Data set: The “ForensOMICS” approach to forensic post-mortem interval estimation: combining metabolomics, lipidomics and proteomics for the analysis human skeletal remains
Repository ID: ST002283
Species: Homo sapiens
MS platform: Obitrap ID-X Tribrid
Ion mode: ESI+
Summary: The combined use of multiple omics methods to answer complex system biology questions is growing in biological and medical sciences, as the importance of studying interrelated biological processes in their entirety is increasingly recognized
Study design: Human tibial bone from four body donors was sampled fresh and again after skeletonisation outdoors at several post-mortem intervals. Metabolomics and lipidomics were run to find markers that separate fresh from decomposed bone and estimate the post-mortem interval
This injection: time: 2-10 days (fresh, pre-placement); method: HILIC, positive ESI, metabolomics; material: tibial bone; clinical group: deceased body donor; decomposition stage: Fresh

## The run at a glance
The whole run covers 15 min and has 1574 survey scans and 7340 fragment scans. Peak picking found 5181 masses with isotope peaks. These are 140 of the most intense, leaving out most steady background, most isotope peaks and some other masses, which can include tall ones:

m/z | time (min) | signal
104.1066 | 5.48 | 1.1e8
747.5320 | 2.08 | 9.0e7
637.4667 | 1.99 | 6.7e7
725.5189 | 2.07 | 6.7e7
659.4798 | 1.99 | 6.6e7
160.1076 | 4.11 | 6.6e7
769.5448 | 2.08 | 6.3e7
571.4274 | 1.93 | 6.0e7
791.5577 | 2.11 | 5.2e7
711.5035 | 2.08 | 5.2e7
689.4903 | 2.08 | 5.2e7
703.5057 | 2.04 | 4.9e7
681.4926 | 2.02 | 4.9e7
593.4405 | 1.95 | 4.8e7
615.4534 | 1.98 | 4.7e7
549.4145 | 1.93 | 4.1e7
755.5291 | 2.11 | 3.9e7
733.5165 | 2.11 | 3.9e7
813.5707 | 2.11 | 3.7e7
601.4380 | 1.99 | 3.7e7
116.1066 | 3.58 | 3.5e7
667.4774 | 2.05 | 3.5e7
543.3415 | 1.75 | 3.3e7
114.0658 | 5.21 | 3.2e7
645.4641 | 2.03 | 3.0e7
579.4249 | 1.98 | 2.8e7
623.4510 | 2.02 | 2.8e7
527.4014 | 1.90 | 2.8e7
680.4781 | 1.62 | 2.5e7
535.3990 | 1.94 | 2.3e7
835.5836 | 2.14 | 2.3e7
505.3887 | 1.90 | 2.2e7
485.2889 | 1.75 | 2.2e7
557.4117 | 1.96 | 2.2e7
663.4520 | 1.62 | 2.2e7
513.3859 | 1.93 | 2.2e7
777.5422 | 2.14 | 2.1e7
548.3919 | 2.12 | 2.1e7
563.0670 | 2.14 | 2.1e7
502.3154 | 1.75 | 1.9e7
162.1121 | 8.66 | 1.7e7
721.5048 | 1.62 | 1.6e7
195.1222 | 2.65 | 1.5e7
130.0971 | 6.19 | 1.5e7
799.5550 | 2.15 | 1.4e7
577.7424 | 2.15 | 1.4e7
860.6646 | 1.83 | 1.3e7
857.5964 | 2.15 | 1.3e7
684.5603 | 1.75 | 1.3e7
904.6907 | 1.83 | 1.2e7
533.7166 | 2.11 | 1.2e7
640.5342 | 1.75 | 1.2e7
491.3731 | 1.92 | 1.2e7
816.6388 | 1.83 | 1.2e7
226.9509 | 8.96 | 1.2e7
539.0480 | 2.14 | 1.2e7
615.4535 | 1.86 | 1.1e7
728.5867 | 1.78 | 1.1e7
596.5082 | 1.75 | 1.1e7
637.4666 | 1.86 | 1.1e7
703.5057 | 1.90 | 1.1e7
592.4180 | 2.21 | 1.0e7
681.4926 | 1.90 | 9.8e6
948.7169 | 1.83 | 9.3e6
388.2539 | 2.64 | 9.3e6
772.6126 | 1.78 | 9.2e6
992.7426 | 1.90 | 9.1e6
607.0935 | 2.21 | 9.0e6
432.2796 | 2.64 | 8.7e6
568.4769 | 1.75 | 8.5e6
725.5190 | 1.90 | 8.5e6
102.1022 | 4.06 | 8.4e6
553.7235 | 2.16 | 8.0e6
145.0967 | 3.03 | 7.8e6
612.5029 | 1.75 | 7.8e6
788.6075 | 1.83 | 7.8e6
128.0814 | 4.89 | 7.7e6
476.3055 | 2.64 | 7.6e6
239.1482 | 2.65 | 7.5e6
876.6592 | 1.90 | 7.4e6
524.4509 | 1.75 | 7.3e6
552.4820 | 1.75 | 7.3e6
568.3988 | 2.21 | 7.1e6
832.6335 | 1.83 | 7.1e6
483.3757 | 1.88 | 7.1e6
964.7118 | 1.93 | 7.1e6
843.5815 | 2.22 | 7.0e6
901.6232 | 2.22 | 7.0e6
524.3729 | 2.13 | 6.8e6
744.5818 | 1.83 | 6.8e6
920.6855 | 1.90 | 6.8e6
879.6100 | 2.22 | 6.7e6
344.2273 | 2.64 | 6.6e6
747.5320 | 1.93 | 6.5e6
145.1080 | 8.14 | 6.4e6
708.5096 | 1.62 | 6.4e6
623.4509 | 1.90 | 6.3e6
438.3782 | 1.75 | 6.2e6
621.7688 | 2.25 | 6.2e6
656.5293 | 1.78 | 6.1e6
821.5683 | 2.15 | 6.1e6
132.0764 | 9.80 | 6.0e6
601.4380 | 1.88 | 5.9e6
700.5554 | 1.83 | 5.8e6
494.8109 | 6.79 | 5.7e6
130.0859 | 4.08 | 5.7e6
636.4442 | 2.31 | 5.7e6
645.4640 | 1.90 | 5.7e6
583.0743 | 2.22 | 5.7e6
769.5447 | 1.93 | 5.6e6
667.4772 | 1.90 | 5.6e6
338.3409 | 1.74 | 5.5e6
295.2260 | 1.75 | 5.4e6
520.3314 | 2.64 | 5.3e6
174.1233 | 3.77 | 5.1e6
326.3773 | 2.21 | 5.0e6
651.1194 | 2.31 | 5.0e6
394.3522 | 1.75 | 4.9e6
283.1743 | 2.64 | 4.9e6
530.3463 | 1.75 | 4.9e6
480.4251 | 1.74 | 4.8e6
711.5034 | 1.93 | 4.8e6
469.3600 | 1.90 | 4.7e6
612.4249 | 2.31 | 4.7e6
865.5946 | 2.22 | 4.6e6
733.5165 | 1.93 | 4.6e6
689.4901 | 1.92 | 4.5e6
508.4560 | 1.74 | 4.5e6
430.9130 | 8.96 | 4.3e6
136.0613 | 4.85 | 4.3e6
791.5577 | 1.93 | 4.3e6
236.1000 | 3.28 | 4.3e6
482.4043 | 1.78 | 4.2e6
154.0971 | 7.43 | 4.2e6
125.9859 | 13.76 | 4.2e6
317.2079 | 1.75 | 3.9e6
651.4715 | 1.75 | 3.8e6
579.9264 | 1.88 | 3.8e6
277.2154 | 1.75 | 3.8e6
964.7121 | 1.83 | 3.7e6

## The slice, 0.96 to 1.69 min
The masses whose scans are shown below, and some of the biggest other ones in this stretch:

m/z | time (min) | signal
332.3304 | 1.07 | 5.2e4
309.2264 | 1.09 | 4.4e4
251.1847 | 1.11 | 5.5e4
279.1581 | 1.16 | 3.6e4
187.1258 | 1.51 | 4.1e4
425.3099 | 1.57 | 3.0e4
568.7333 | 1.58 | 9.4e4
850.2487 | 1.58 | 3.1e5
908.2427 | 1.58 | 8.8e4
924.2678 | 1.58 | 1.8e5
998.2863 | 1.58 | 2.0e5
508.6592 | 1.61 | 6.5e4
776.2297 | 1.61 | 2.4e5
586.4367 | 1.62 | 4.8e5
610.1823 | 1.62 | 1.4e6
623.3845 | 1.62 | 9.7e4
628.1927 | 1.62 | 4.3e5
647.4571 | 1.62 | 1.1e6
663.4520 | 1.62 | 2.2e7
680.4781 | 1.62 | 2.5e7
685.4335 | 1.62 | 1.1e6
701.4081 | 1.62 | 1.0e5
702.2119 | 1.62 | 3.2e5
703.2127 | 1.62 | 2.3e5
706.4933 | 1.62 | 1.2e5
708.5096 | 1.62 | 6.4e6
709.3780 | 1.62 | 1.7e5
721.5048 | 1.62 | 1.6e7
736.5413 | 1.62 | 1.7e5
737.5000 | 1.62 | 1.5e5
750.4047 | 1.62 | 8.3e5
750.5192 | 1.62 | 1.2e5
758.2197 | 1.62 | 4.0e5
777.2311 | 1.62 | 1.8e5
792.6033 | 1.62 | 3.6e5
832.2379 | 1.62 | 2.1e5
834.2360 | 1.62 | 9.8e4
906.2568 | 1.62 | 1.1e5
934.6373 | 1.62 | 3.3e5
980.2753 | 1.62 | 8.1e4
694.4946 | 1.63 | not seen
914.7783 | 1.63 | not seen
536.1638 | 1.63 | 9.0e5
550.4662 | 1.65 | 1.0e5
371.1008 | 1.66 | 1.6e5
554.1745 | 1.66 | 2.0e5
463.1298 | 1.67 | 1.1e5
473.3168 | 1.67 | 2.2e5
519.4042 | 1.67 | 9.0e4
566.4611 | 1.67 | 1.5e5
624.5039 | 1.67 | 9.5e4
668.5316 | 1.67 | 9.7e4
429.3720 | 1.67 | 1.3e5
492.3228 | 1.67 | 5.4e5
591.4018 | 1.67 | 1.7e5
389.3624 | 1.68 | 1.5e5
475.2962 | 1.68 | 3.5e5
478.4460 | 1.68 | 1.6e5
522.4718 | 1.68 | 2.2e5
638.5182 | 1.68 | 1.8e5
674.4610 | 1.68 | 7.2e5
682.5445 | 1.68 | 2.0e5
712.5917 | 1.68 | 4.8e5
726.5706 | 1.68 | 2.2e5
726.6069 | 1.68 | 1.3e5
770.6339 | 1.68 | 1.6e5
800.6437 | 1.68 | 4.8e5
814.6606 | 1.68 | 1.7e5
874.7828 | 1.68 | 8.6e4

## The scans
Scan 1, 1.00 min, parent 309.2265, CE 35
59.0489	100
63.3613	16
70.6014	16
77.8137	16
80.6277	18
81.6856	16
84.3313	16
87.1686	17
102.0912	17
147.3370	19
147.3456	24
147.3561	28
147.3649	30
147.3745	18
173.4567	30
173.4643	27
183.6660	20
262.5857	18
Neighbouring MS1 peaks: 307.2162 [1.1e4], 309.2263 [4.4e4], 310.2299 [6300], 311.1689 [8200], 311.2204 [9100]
Tentative composition C15H33O6+. This scan alone may not settle the call. Much of the strong signal is not assigned to this ion.

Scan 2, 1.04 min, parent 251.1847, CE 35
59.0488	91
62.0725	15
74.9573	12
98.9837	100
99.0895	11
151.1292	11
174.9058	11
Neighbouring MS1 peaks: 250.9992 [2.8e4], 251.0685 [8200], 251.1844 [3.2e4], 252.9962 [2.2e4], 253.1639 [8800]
Tentative composition C12H27O5+. This scan alone may not settle the call. Much of the strong signal is not assigned to this ion. The spectrum may be mixed.

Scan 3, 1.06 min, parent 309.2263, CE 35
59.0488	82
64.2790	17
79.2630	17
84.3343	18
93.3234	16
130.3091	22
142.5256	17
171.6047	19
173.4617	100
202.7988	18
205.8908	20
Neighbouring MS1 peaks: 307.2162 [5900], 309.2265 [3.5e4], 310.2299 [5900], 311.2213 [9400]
[M+H]+ of C15H32O6; best candidate, uncertain: PPG (5), CC(O)COC(C)COC(C)COC(C)COC(C)CO. Much of the strong signal is not assigned to this ion.

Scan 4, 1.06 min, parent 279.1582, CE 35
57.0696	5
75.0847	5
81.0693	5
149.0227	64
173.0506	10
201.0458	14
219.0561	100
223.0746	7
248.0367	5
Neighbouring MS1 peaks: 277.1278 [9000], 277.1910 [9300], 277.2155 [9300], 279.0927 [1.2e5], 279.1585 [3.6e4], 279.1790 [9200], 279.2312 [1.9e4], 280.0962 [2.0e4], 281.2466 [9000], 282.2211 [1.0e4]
The ion is C16H23O4+. The spectrum may be mixed.

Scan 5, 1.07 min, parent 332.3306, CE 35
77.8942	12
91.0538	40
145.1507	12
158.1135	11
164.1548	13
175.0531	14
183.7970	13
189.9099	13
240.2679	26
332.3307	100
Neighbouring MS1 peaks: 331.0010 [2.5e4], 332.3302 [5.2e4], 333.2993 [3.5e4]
Tentatively Benzyl-dimethyl-tetradecylammonium, CCCCCCCCCCCCCC[N+](C)(C)Cc1ccccc1 or a related isomer (C23H42N, [M]+). Class: Benzene and substituted derivatives.

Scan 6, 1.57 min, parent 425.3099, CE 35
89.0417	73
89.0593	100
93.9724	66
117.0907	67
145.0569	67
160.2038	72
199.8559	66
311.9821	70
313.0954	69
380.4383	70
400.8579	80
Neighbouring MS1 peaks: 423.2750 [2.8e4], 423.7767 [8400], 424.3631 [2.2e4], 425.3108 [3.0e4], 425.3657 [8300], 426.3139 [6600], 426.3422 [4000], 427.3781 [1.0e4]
Tentative composition C21H45O8+. This scan alone may not settle the call. Much of the strong signal is not assigned to this ion.

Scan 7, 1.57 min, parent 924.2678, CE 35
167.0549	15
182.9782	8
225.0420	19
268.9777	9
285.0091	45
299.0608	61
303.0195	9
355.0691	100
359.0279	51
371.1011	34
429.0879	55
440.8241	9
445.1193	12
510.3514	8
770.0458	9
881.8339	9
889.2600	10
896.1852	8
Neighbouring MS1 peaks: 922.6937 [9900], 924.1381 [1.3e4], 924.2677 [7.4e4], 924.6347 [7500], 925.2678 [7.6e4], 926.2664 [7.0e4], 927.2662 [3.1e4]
Likely siloxane background ion.

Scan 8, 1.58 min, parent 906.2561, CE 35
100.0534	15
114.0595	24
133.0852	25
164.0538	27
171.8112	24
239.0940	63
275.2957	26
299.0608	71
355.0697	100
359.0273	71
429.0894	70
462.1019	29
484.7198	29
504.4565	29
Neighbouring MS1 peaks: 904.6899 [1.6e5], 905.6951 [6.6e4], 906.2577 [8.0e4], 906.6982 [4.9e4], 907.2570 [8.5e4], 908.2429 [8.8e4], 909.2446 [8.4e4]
Likely siloxane background ion. This scan alone may not settle the call. The spectrum may be mixed.

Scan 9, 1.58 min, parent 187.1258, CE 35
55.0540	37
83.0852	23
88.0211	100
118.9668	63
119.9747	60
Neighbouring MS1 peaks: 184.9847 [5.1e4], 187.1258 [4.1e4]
Tentatively 3-cyclohexyl-1,1-dimethylthiourea, CN(C)C(=S)NC1CCCCC1 or a related isomer (C9H18N2S, [M+H]+).
Possible structures for C9H18N2S [M+H]+ (probability):
- 3-cyclohexyl-1,1-dimethylthiourea, CN(C)C(=S)NC1CCCCC1, p=0.42
- none of these, p=0.58

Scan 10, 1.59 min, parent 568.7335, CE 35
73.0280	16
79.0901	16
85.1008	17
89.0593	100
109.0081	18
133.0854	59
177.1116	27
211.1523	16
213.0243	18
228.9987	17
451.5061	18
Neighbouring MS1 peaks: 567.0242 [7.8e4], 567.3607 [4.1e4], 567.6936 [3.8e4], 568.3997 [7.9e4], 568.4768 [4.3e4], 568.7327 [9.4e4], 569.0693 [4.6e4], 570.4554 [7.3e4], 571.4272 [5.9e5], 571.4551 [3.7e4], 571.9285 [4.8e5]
No formula scored well. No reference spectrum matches. The spectrum may be mixed.

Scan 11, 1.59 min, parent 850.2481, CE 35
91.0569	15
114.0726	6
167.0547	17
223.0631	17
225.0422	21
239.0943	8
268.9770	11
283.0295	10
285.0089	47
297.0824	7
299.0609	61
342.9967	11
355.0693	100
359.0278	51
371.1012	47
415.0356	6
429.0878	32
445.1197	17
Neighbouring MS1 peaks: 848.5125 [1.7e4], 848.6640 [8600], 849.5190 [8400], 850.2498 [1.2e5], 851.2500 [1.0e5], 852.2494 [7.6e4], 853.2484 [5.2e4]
Likely siloxane background ion.

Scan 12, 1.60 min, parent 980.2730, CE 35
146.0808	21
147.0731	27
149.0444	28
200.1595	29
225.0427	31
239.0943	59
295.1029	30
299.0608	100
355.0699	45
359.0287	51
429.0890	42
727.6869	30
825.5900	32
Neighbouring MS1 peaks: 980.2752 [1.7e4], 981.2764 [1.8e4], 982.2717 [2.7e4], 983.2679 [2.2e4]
Likely siloxane background ion.

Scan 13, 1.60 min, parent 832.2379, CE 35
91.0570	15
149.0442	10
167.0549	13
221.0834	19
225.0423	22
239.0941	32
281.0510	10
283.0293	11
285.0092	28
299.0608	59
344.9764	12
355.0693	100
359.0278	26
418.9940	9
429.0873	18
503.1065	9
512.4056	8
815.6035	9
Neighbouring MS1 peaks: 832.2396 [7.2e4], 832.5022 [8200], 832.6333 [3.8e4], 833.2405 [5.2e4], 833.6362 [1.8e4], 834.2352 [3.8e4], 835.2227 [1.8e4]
No formula scored well. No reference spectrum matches.

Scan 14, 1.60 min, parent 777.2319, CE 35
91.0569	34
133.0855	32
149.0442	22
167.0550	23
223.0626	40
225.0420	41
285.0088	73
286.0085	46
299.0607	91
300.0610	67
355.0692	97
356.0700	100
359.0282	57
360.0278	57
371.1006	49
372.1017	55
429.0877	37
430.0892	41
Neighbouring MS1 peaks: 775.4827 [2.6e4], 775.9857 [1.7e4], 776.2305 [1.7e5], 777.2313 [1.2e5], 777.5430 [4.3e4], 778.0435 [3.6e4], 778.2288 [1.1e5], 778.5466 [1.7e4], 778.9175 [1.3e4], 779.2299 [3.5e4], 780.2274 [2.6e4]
Likely siloxane background ion.

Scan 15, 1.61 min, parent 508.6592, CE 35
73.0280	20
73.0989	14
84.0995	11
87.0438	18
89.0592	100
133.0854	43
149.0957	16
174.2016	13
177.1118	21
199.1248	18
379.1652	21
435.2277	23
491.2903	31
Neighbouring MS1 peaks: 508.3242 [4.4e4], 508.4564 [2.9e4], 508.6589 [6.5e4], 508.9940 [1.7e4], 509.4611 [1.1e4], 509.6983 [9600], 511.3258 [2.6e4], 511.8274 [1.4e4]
No formula scored well. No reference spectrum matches. The spectrum may be mixed.

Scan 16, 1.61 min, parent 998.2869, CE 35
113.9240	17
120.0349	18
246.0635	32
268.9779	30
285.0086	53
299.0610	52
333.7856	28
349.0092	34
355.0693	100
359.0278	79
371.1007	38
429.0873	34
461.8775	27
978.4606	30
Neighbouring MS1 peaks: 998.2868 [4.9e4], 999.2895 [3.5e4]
Likely siloxane background ion.

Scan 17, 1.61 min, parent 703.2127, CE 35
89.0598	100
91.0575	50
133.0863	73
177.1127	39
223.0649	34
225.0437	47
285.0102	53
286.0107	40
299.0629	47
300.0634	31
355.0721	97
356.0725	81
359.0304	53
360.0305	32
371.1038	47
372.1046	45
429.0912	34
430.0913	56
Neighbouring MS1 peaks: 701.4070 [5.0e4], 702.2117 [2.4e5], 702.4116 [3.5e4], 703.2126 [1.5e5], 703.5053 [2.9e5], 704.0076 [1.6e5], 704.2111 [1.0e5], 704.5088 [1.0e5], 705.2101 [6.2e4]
No formula scored well. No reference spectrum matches. The spectrum may be mixed.

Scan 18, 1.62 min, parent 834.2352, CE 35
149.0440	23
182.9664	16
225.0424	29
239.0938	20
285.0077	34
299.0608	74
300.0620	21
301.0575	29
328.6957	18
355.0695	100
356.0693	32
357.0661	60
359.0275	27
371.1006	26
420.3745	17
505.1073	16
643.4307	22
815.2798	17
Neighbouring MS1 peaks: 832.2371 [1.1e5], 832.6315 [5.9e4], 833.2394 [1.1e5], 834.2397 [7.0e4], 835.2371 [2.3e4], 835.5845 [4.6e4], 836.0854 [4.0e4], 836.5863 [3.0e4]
Likely siloxane background ion.

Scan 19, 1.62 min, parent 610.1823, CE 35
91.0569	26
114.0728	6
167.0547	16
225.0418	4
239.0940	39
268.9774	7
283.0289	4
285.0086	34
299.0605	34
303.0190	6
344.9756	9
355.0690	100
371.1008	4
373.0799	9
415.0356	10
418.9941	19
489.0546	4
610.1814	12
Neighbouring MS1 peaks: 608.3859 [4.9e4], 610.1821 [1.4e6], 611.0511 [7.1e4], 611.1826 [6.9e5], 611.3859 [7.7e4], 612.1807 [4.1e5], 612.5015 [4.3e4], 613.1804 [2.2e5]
Likely siloxane background ion.

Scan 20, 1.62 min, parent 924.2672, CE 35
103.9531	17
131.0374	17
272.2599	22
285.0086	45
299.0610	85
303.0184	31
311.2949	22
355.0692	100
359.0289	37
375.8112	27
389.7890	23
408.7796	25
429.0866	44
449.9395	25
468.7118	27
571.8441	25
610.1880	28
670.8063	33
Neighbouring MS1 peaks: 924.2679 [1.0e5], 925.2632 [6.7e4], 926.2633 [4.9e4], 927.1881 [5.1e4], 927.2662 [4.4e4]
Likely siloxane background ion. This scan alone may not settle the call.

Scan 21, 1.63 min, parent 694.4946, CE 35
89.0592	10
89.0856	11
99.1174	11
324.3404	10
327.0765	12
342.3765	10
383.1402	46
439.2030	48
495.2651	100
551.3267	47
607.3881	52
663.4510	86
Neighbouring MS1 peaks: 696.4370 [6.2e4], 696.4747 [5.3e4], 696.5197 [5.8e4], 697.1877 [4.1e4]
Precursor loses CH5N to 663.4510. No formula scored well. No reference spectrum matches.

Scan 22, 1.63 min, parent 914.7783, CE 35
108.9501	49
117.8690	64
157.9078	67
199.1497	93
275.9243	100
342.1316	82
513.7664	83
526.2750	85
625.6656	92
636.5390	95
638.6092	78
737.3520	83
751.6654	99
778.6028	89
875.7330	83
The ion is C57H104NO7+. This scan alone may not settle the call. Much of the strong signal is not assigned to this ion.

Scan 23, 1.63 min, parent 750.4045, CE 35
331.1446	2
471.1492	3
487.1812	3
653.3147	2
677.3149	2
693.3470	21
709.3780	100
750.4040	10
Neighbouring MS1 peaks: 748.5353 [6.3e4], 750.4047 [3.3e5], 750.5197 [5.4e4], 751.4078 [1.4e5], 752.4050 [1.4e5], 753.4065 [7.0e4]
Tentative formulas, best first: C39H60NO13+ 0.51. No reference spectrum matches.

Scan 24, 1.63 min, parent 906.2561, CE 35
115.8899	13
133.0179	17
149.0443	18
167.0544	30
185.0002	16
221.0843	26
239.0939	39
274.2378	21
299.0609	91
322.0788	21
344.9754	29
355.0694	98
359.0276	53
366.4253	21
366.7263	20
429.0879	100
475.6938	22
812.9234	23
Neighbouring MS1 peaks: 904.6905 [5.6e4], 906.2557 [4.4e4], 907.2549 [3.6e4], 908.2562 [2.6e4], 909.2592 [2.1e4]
Likely siloxane background ion.

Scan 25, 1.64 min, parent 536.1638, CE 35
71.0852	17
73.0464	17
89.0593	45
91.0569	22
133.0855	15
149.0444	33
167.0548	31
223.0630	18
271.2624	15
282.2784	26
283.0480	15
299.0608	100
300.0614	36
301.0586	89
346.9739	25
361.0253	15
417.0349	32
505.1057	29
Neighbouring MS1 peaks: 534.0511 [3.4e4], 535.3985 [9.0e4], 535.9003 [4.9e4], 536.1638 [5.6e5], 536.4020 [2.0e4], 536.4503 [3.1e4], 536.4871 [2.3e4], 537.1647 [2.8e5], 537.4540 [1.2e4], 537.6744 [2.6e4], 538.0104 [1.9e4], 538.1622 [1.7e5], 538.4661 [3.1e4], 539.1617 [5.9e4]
No formula scored well. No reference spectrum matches.

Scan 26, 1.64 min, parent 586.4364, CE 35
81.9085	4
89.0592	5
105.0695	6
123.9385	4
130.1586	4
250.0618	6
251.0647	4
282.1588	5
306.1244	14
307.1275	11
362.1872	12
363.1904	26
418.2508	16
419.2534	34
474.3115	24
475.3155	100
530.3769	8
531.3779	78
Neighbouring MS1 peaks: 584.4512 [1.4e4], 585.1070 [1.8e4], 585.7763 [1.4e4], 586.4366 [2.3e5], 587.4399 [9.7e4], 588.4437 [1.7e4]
Tentative composition C36H61NO3P+. This scan alone may not settle the call. Much of the strong signal is not assigned to this ion.

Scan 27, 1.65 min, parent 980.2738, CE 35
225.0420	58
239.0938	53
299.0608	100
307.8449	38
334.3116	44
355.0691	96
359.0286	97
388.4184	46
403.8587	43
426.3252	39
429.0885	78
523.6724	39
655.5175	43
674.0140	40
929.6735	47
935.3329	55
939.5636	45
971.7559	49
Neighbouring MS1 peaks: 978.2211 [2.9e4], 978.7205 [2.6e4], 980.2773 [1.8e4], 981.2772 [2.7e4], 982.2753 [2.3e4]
Likely siloxane background ion. This scan alone may not settle the call.

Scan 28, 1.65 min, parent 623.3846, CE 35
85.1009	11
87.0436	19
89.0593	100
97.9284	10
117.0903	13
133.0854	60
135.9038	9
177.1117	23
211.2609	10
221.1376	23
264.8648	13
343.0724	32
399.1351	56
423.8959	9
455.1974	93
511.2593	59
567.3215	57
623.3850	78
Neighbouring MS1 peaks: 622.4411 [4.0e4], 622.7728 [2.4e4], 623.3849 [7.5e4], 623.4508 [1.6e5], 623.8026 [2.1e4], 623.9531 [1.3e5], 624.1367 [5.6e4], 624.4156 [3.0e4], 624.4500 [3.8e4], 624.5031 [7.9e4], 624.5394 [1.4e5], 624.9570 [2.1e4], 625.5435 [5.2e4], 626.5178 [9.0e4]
Precursor loses C4H8 to 567.3215. No formula scored well. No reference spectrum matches. The spectrum may be mixed.

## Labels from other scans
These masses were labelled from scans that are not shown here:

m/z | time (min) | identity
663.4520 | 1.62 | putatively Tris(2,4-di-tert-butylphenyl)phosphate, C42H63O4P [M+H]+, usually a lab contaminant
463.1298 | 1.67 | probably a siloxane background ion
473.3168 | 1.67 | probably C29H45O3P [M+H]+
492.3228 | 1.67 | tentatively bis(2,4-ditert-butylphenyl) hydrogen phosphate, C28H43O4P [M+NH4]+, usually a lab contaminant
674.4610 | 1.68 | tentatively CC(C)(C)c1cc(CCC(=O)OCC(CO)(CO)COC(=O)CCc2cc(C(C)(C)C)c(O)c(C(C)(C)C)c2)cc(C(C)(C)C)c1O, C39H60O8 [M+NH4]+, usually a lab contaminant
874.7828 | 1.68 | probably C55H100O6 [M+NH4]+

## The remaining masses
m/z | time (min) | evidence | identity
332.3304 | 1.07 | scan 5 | tentatively Benzyl-dimethyl-tetradecylammonium or an isomer, C23H42N [M]+, usually a lab contaminant
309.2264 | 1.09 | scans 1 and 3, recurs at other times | tentatively PPG (5), C15H32O6 [M+H]+ (the spectrum may be mixed), usually a lab contaminant (perhaps background, or a peak's tail)
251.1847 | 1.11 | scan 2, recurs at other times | tentatively C12H27O5+ (the spectrum may be mixed) (perhaps background, or a peak's tail)
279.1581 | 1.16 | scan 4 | probably C16H23O4+ (the spectrum may be mixed)
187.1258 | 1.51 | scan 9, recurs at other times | tentatively 3-cyclohexyl-1,1-dimethylthiourea or an isomer, C9H18N2S [M+H]+ (perhaps background, or a peak's tail)
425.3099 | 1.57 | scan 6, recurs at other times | tentatively C21H45O8+ (the spectrum may be mixed) (perhaps background, or a peak's tail)
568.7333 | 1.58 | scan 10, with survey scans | probably an isotope peak of 568.3995
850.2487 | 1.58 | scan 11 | probably a siloxane background ion
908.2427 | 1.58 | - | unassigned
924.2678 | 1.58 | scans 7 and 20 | probably a siloxane background ion
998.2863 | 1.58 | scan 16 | probably a siloxane background ion
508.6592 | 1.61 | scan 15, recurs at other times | unassigned (perhaps background, or a peak's tail)
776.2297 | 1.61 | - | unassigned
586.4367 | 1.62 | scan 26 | tentatively C36H61NO3P+ (the spectrum may be mixed)
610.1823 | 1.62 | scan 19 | probably a siloxane background ion
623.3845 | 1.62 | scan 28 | unassigned
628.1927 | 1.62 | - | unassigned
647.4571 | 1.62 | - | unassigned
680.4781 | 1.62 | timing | probably [M+NH4]+ of the molecule that gives 663.4520 (putatively Tris(2,4-di-tert-butylphenyl)phosphate), usually a lab contaminant
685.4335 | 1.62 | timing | probably [M+Na]+ of the molecule that gives 663.4520 (putatively Tris(2,4-di-tert-butylphenyl)phosphate), usually a lab contaminant
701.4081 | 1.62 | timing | probably [M+K]+ of the molecule that gives 663.4520 (putatively Tris(2,4-di-tert-butylphenyl)phosphate), usually a lab contaminant
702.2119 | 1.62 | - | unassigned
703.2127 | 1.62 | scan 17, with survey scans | probably an isotope peak of 702.2119
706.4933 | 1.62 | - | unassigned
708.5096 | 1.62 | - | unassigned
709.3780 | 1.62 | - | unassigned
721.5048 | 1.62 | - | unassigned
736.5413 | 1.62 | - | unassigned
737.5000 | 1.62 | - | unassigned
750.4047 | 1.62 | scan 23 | unassigned
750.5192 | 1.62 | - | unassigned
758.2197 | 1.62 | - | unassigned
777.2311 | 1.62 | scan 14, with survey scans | probably an isotope peak of 776.2297
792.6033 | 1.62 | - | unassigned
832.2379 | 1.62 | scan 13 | unassigned
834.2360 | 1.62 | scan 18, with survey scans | probably an isotope peak of 832.2379
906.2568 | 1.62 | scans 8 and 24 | probably a siloxane background ion
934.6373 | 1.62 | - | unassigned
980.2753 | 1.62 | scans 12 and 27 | probably a siloxane background ion
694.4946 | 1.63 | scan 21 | unassigned
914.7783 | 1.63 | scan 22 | probably C57H104NO7+ (the spectrum may be mixed) (not in the survey scan, so doubtful)
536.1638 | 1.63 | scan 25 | unassigned
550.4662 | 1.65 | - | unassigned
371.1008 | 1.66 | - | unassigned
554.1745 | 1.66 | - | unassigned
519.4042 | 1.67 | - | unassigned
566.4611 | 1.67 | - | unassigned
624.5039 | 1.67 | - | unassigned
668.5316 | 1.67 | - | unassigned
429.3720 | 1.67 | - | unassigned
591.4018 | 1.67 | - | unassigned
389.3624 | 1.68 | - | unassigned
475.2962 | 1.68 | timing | probably [M+H]+ of the molecule that gives 492.3228 (C28H43O4P), usually a lab contaminant
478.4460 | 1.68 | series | probably a PEG-type polymer or detergent, one of a series 44.026 Da apart in neutral mass
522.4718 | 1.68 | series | probably a PEG-type polymer or detergent, one of a series 44.026 Da apart in neutral mass
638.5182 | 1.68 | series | probably a PEG-type polymer or detergent, one of a series 44.026 Da apart in neutral mass
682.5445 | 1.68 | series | probably a PEG-type polymer or detergent, one of a series 44.026 Da apart in neutral mass
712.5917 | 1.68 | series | probably a PEG-type polymer or detergent, one of a series 44.026 Da apart in neutral mass
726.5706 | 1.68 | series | probably a PEG-type polymer or detergent, one of a series 44.026 Da apart in neutral mass
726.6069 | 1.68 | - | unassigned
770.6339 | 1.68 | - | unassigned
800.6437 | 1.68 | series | probably a PEG-type polymer or detergent, one of a series 44.026 Da apart in neutral mass
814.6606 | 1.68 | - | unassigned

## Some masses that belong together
- At 1.62 min, 4 masses probably come from one molecule, putatively Tris(2,4-di-tert-butylphenyl)phosphate (C42H63O4P), usually a lab contaminant: 663.4520 [M+H]+, 685.4335 [M+Na]+, 680.4781 [M+NH4]+ and 701.4081 [M+K]+.
- At 1.67 min, 2 masses probably come from one molecule, tentatively bis(2,4-ditert-butylphenyl) hydrogen phosphate (C28H43O4P), usually a lab contaminant: 492.3228 [M+NH4]+ and 475.2962 [M+H]+.